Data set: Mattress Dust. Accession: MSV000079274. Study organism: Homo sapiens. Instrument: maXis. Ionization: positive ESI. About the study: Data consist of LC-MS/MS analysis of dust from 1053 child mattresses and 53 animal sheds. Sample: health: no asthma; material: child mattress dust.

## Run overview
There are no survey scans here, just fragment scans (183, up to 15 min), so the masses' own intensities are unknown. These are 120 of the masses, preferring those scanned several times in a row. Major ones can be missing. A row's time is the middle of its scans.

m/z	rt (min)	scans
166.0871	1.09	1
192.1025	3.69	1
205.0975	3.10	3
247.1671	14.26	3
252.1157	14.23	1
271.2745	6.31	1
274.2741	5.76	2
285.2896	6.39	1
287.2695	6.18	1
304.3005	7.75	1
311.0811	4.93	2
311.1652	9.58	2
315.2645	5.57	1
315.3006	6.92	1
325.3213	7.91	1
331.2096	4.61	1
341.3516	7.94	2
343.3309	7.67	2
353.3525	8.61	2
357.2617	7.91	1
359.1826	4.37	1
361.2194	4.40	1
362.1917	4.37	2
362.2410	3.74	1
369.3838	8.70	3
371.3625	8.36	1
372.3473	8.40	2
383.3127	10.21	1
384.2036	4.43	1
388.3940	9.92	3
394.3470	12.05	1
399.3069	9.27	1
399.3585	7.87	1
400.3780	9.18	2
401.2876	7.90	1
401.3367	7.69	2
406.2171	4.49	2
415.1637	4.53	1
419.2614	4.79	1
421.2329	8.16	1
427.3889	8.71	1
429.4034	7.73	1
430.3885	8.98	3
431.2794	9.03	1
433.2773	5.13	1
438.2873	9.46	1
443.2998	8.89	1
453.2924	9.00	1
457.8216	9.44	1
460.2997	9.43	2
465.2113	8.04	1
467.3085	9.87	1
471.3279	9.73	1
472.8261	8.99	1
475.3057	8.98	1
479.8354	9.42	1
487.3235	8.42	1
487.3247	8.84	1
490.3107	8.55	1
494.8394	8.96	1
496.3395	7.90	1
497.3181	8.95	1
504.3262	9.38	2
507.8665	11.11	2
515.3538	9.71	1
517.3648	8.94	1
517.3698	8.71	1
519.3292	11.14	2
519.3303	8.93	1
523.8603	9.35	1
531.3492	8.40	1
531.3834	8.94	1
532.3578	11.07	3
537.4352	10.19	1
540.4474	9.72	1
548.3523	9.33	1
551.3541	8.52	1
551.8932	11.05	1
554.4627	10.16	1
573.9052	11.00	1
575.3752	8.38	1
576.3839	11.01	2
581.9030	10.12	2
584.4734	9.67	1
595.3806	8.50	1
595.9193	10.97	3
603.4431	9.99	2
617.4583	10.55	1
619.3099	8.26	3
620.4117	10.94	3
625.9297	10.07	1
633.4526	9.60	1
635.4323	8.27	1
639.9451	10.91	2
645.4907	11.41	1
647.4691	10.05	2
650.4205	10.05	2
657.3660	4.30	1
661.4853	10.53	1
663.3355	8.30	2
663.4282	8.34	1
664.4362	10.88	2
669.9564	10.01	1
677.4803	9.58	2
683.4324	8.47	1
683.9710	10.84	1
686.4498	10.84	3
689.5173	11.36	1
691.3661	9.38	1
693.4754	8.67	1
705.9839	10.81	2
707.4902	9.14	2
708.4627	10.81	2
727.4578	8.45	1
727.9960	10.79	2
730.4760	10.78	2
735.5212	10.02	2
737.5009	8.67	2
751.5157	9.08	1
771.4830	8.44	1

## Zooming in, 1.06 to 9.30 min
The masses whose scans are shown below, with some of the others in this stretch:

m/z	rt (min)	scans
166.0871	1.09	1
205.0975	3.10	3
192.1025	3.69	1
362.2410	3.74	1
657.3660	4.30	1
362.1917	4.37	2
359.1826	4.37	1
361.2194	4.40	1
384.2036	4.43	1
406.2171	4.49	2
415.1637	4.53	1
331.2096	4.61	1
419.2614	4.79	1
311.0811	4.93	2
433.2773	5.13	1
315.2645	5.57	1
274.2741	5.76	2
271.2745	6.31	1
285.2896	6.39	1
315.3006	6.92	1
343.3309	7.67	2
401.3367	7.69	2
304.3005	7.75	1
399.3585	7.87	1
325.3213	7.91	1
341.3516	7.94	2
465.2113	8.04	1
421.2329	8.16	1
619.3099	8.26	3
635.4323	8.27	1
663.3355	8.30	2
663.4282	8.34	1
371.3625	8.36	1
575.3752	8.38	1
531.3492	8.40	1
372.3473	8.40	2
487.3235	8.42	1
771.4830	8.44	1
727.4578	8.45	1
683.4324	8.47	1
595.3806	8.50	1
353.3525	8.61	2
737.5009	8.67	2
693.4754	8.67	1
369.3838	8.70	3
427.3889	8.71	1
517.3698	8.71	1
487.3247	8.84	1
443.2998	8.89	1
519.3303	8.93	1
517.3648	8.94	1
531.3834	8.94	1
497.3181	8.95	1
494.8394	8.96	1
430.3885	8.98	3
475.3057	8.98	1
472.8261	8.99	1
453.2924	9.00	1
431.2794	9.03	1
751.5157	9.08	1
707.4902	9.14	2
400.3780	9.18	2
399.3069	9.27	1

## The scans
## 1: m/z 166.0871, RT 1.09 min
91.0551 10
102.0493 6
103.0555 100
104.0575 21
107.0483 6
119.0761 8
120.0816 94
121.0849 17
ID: Precursor loses CH2O2 to 120.0816, C2H5NO2 to 91.0551. Tentatively Phenylalanine, NC(Cc1ccccc1)C(=O)O or a related isomer (C9H11NO2, [M+H]+).
Structure candidates for C9H11NO2 [M+H]+, most likely first: Phenylalanine, NC(Cc1ccccc1)C(=O)O, p=35% | something else, p=65%

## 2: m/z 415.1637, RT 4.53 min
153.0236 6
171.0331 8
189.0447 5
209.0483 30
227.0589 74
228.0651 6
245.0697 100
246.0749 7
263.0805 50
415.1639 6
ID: Ranked ion formulas (unconfirmed): C25H23N2O4+, score 0.10.

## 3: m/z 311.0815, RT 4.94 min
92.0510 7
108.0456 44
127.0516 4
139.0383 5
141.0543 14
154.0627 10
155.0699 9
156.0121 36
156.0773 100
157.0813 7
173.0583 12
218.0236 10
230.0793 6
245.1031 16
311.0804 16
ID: Fragments: 245.1031 C12H13N4O2+, 218.0236 C6H8N3O4S+, 156.0773 C6H10N3O2+, 156.0121 C6H6NO2S+, 141.0543 C7H9O3+, 108.0456 C6H6NO+. Likely Sulfadimethoxine, COc1cc(NS(=O)(=O)c2ccc(N)cc2)nc(OC)n1 (C12H14N4O4S, [M+H]+). Likely class: Benzene and substituted derivatives.
Structure candidates for C12H14N4O4S [M+H]+, most likely first: Sulfadimethoxine, COc1cc(NS(=O)(=O)c2ccc(N)cc2)nc(OC)n1, p=77% | sulphamoprine, COc1cc(OC)nc(NS(=O)(=O)c2ccc(N)cc2)n1, p=9% | Sulfadoxine, COc1ncnc(NS(=O)(=O)c2ccc(N)cc2)c1OC, p=5% | something else, p=9%

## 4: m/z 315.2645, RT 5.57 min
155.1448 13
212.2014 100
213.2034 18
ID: [M+H]+ of C17H34N2O3; best candidate, uncertain: 2-[3-(decanoylamino)propyl-dimethylazaniumyl]acetate, CCCCCCCCCC(=O)NCCC[N+](C)(C)CC(=O)[O-].
Structure candidates for C17H34N2O3 [M+H]+, most likely first: 2-[3-(decanoylamino)propyl-dimethylazaniumyl]acetate, CCCCCCCCCC(=O)NCCC[N+](C)(C)CC(=O)[O-], p=54% | something else, p=46%

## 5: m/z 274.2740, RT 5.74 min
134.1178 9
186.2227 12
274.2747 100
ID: Ion C16H36NO2+, likely [M]+ of C16H36NO2; structure open.
Structure candidates for C16H36NO2 [M]+, most likely first: decyl-[2-(2-hydroxyethoxy)ethyl]-dimethylazanium, CCCCCCCCCC[N+](C)(C)CCOCCO, p=19% | decyl-(2-hydroxy-3-methoxypropyl)-dimethylazanium, CCCCCCCCCC[N+](C)(C)CC(O)COC, p=14% | CCCCCCCCCC[N+](C)(C)CCC(O)CO (in silico), p=4% | something else, p=63%

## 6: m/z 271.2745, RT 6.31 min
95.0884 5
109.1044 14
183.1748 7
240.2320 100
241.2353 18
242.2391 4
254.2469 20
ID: Precursor loses NH3 to 254.2469, CH5N to 240.2320. Assigned product ions: 254.2469 C16H32NO+, 240.2320 C15H30NO+. Tentatively N-[3-(methylamino)propyl]dodecanamide, CCCCCCCCCCCC(=O)NCCCNC or a related isomer (C16H34N2O, [M+H]+).

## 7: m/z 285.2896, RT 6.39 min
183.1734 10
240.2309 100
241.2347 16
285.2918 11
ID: Precursor loses C2H7N to 240.2309. [M+H]+ of C17H36N2O; probably N-[3-(Dimethylamino)propyl]dodecanamide, CCCCCCCCCCCC(=O)NCCCN(C)C or a near isomer.

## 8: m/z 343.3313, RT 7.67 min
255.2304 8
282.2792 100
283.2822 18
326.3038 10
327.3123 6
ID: Precursor loses NH3 to 326.3038. Ion C20H43N2O2+, likely [M+H]+ of C20H42N2O2; structure open.

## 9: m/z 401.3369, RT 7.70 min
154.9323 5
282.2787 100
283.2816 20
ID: Tentatively CCCCCCCCCCCCCCCC(=O)NCCN(CCO)CC(=O)O or a related isomer (C22H44N2O4, [M+H]+). Likely class: Carboxylic acids and derivatives. A better scan would help confirm this.

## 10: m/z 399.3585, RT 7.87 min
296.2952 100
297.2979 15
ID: [M+H]+ of C23H46N2O3; probably pendecamaine, CCCCCCCCCCCCCCCC(=O)NCCC[N+](C)(C)CC(=O)[O-] or a near isomer. Likely class: Carboxylic acids and derivatives.

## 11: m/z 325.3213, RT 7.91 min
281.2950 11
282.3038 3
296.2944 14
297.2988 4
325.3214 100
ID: Ion formula C20H41N2O+; adduct and structure open. A better scan would help confirm this.
Structure candidates, most likely first: 1-(2-pentadecyl-2,4-dihydroimidazol-3-yl)ethanol, CCCCCCCCCCCCCCCC1N=CCN1C(C)O as [M+H]+, p=16% | 2-(2-pentadecyl-4,5-dihydroimidazol-1-yl)ethanol, CCCCCCCCCCCCCCCC1=NCCN1CCO as [M+H]+, p=7% | CCCCCCCCCCCCCCC1=NCC[N+]1(C)CCO as [M]+, p=6% | something else, p=71%

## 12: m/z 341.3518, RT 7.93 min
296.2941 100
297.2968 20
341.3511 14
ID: Precursor loses C2H7N to 296.2941. [M+H]+ of C21H44N2O; probably N-[3-(dimethylamino)propyl]hexadecanamide, CCCCCCCCCCCCCCCC(=O)NCCCN(C)C or a near isomer. Likely class: Fatty Acyls.

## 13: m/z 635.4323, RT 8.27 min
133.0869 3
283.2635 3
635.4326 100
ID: Ion C31H64NaO11+, likely [M+Na]+ of C31H64O11; structure open. Likely class: Organooxygen compounds. Another ion of the same compound would help confirm this.

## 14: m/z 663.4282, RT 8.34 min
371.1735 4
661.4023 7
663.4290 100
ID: Best ion formula, uncertain: C32H64NaO12+. A better scan would help confirm this.

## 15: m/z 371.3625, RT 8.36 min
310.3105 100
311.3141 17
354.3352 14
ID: Precursor loses NH3 to 354.3352. Ion C22H47N2O2+, likely [M+H]+ of C22H46N2O2; structure open.

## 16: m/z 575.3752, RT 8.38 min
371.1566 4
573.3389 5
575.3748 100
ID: Best ion formula, uncertain: C28H56NaO10+. A better scan would help confirm this.

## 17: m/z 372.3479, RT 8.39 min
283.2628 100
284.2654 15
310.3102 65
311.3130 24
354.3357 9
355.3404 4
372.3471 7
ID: Ion C22H46NO3+, likely [M+H]+ of C22H45NO3; structure open.
Structure candidates for C22H46NO3 [M]+, most likely first: 2-hexadecanoyloxyethyl-(2-hydroxyethyl)-dimethylazanium, CCCCCCCCCCCCCCCC(=O)OCC[N+](C)(C)CCO, p=11% | something else, p=89%

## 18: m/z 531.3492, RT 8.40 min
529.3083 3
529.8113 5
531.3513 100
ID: Best ion formula, uncertain: C26H52NaO9+. A better scan would help confirm this.

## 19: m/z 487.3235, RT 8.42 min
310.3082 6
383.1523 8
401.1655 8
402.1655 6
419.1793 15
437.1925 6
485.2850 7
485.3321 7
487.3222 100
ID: Best ion formula, uncertain: C24H48NaO8+. A better scan would help confirm this.

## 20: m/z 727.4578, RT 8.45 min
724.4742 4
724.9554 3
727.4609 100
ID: Ion formula C37H68NaO12+; adduct and structure open. Another ion of the same compound would help confirm this.

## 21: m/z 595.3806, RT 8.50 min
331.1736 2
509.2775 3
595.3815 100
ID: Best ion formula, uncertain: C33H55O9+. A better scan would help confirm this.

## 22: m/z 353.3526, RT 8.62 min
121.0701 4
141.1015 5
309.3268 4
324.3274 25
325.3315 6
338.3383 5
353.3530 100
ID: Ion C22H45N2O+, likely [M+H]+ of C22H44N2O; structure open.
Structure candidates, most likely first: 2-(2-heptadecyl-4,5-dihydroimidazol-1-yl)ethanol, CCCCCCCCCCCCCCCCCC1=NCCN1CCO as [M+H]+, p=43% | CCCCCCCCCCCCCCCC1=NCC[N+]1(CC)CCO as [M]+, p=4% | something else, p=53%

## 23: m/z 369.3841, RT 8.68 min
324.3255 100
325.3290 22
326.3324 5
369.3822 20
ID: Precursor loses C2H7N to 324.3255. [M+H]+ of C23H48N2O; probably Stearamidopropyl dimethylamine, CCCCCCCCCCCCCCCCCC(=O)NCCCN(C)C or a near isomer.

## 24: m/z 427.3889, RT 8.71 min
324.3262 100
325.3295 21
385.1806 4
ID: Tentatively carboxymethyl-dimethyl-[3-(octadecanoylamino)propyl]azanium, CCCCCCCCCCCCCCCCCC(=O)NCCC[N+](C)(C)CC(=O)[O-] or a related isomer (C25H50N2O3, [M+H]+).

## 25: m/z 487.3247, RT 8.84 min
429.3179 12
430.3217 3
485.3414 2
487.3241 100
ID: [M+Na]+ of C24H48O8; probably 3,6,9,12,15,18-Hexaoxatriacontanoic acid, CCCCCCCCCCCCOCCOCCOCCOCCOCCOCC(=O)O or a near isomer. A better scan would help confirm this.

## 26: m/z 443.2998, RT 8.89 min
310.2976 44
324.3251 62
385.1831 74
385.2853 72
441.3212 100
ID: Best ion formula, uncertain: C22H44NaO7+. A better scan would help confirm this.

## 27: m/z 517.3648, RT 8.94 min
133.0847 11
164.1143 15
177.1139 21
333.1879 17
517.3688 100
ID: Best ion formula, uncertain: C26H54NaO8+. Another ion of the same compound would help confirm this.

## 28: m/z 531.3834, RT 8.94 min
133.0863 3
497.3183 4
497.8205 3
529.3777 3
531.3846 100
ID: Ion formula C27H56NaO8+; adduct and structure open. Another ion of the same compound would help confirm this.

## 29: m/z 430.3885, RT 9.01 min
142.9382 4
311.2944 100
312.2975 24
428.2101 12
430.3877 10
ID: Best ion formula, uncertain: C25H52NO4+.

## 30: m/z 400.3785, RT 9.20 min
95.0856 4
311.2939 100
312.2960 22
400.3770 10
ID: Assigned product ions: 311.2939 C20H39O2+, 95.0856 C7H11+. Ion C24H50NO3+, likely [M]+ of C24H50NO3; structure open.
Structure candidates for C24H50NO3 [M]+, most likely first: 2-hydroxyethyl-dimethyl-(2-octadecanoyloxyethyl)azanium, CCCCCCCCCCCCCCCCCC(=O)OCC[N+](C)(C)CCO, p=46% | something else, p=54%

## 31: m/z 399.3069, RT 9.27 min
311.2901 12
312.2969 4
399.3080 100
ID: Ion formula C21H44NaO5+; adduct and structure open. Another ion of the same compound would help confirm this.

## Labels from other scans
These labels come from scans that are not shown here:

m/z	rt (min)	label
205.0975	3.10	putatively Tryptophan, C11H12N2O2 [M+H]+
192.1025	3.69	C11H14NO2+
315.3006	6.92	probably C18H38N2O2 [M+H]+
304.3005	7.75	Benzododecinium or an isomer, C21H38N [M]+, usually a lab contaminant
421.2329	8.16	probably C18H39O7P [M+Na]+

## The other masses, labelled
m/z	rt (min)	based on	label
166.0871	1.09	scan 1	tentatively Phenylalanine or an isomer, C9H11NO2 [M+H]+
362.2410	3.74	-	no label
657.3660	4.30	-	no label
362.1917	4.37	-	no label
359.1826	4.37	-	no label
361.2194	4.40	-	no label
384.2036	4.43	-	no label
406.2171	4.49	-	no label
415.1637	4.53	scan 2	no label
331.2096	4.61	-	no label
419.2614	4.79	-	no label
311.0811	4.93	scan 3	likely Sulfadimethoxine, C12H14N4O4S [M+H]+, often an added standard
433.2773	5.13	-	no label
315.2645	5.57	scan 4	tentatively 2-[3-(decanoylamino)propyl-dimethylazaniumyl]acetate, C17H34N2O3 [M+H]+, usually a lab contaminant
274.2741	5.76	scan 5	probably C16H36NO2 [M]+
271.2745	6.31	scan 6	tentatively N-[3-(methylamino)propyl]dodecanamide or an isomer, C16H34N2O [M+H]+, usually a lab contaminant
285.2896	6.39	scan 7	likely N-[3-(Dimethylamino)propyl]dodecanamide or an isomer, C17H36N2O [M+H]+, usually a lab contaminant
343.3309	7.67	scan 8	probably C20H42N2O2 [M+H]+
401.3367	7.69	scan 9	tentatively CCCCCCCCCCCCCCCC(=O)NCCN(CCO)CC(=O)O or an isomer, C22H44N2O4 [M+H]+, usually a lab contaminant
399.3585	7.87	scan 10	likely pendecamaine or an isomer, C23H46N2O3 [M+H]+, usually a lab contaminant
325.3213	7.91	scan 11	probably C20H41N2O+
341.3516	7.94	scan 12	likely N-[3-(dimethylamino)propyl]hexadecanamide or an isomer, C21H44N2O [M+H]+, usually a lab contaminant
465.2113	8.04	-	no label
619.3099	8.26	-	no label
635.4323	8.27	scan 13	probably C31H64O11 [M+Na]+
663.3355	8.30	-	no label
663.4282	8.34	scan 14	tentatively C32H64NaO12+
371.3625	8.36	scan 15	probably C22H46N2O2 [M+H]+
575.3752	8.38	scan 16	tentatively C28H56NaO10+
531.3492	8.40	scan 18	tentatively C26H52NaO9+
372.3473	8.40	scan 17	probably C22H45NO3 [M+H]+
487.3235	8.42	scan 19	tentatively C24H48NaO8+
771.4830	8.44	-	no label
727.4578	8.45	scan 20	probably C37H68NaO12+
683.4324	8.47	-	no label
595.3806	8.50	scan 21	tentatively C33H55O9+
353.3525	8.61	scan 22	probably C22H44N2O [M+H]+
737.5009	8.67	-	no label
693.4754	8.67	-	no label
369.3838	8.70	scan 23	likely Stearamidopropyl dimethylamine or an isomer, C23H48N2O [M+H]+, usually a lab contaminant
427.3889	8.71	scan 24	tentatively carboxymethyl-dimethyl-[3-(octadecanoylamino)propyl]azanium or an isomer, C25H50N2O3 [M+H]+, usually a lab contaminant
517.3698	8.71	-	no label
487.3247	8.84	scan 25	likely 3,6,9,12,15,18-Hexaoxatriacontanoic acid or an isomer, C24H48O8 [M+Na]+, usually a lab contaminant
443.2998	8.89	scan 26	tentatively C22H44NaO7+
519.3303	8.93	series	likely an ethoxylated polymer, in a series with steps of C2H4O
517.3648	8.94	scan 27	tentatively C26H54NaO8+
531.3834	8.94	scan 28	probably C27H56NaO8+
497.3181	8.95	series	likely an ethoxylated polymer, in a series with steps of C2H4O
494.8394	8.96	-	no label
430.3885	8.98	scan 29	tentatively C25H52NO4+
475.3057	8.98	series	likely an ethoxylated polymer, in a series with steps of C2H4O
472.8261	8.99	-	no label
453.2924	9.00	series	likely an ethoxylated polymer, in a series with steps of C2H4O
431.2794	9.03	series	likely an ethoxylated polymer, in a series with steps of C2H4O
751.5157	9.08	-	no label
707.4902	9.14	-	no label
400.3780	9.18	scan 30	probably C24H50NO3 [M]+
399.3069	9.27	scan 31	probably C21H44NaO5+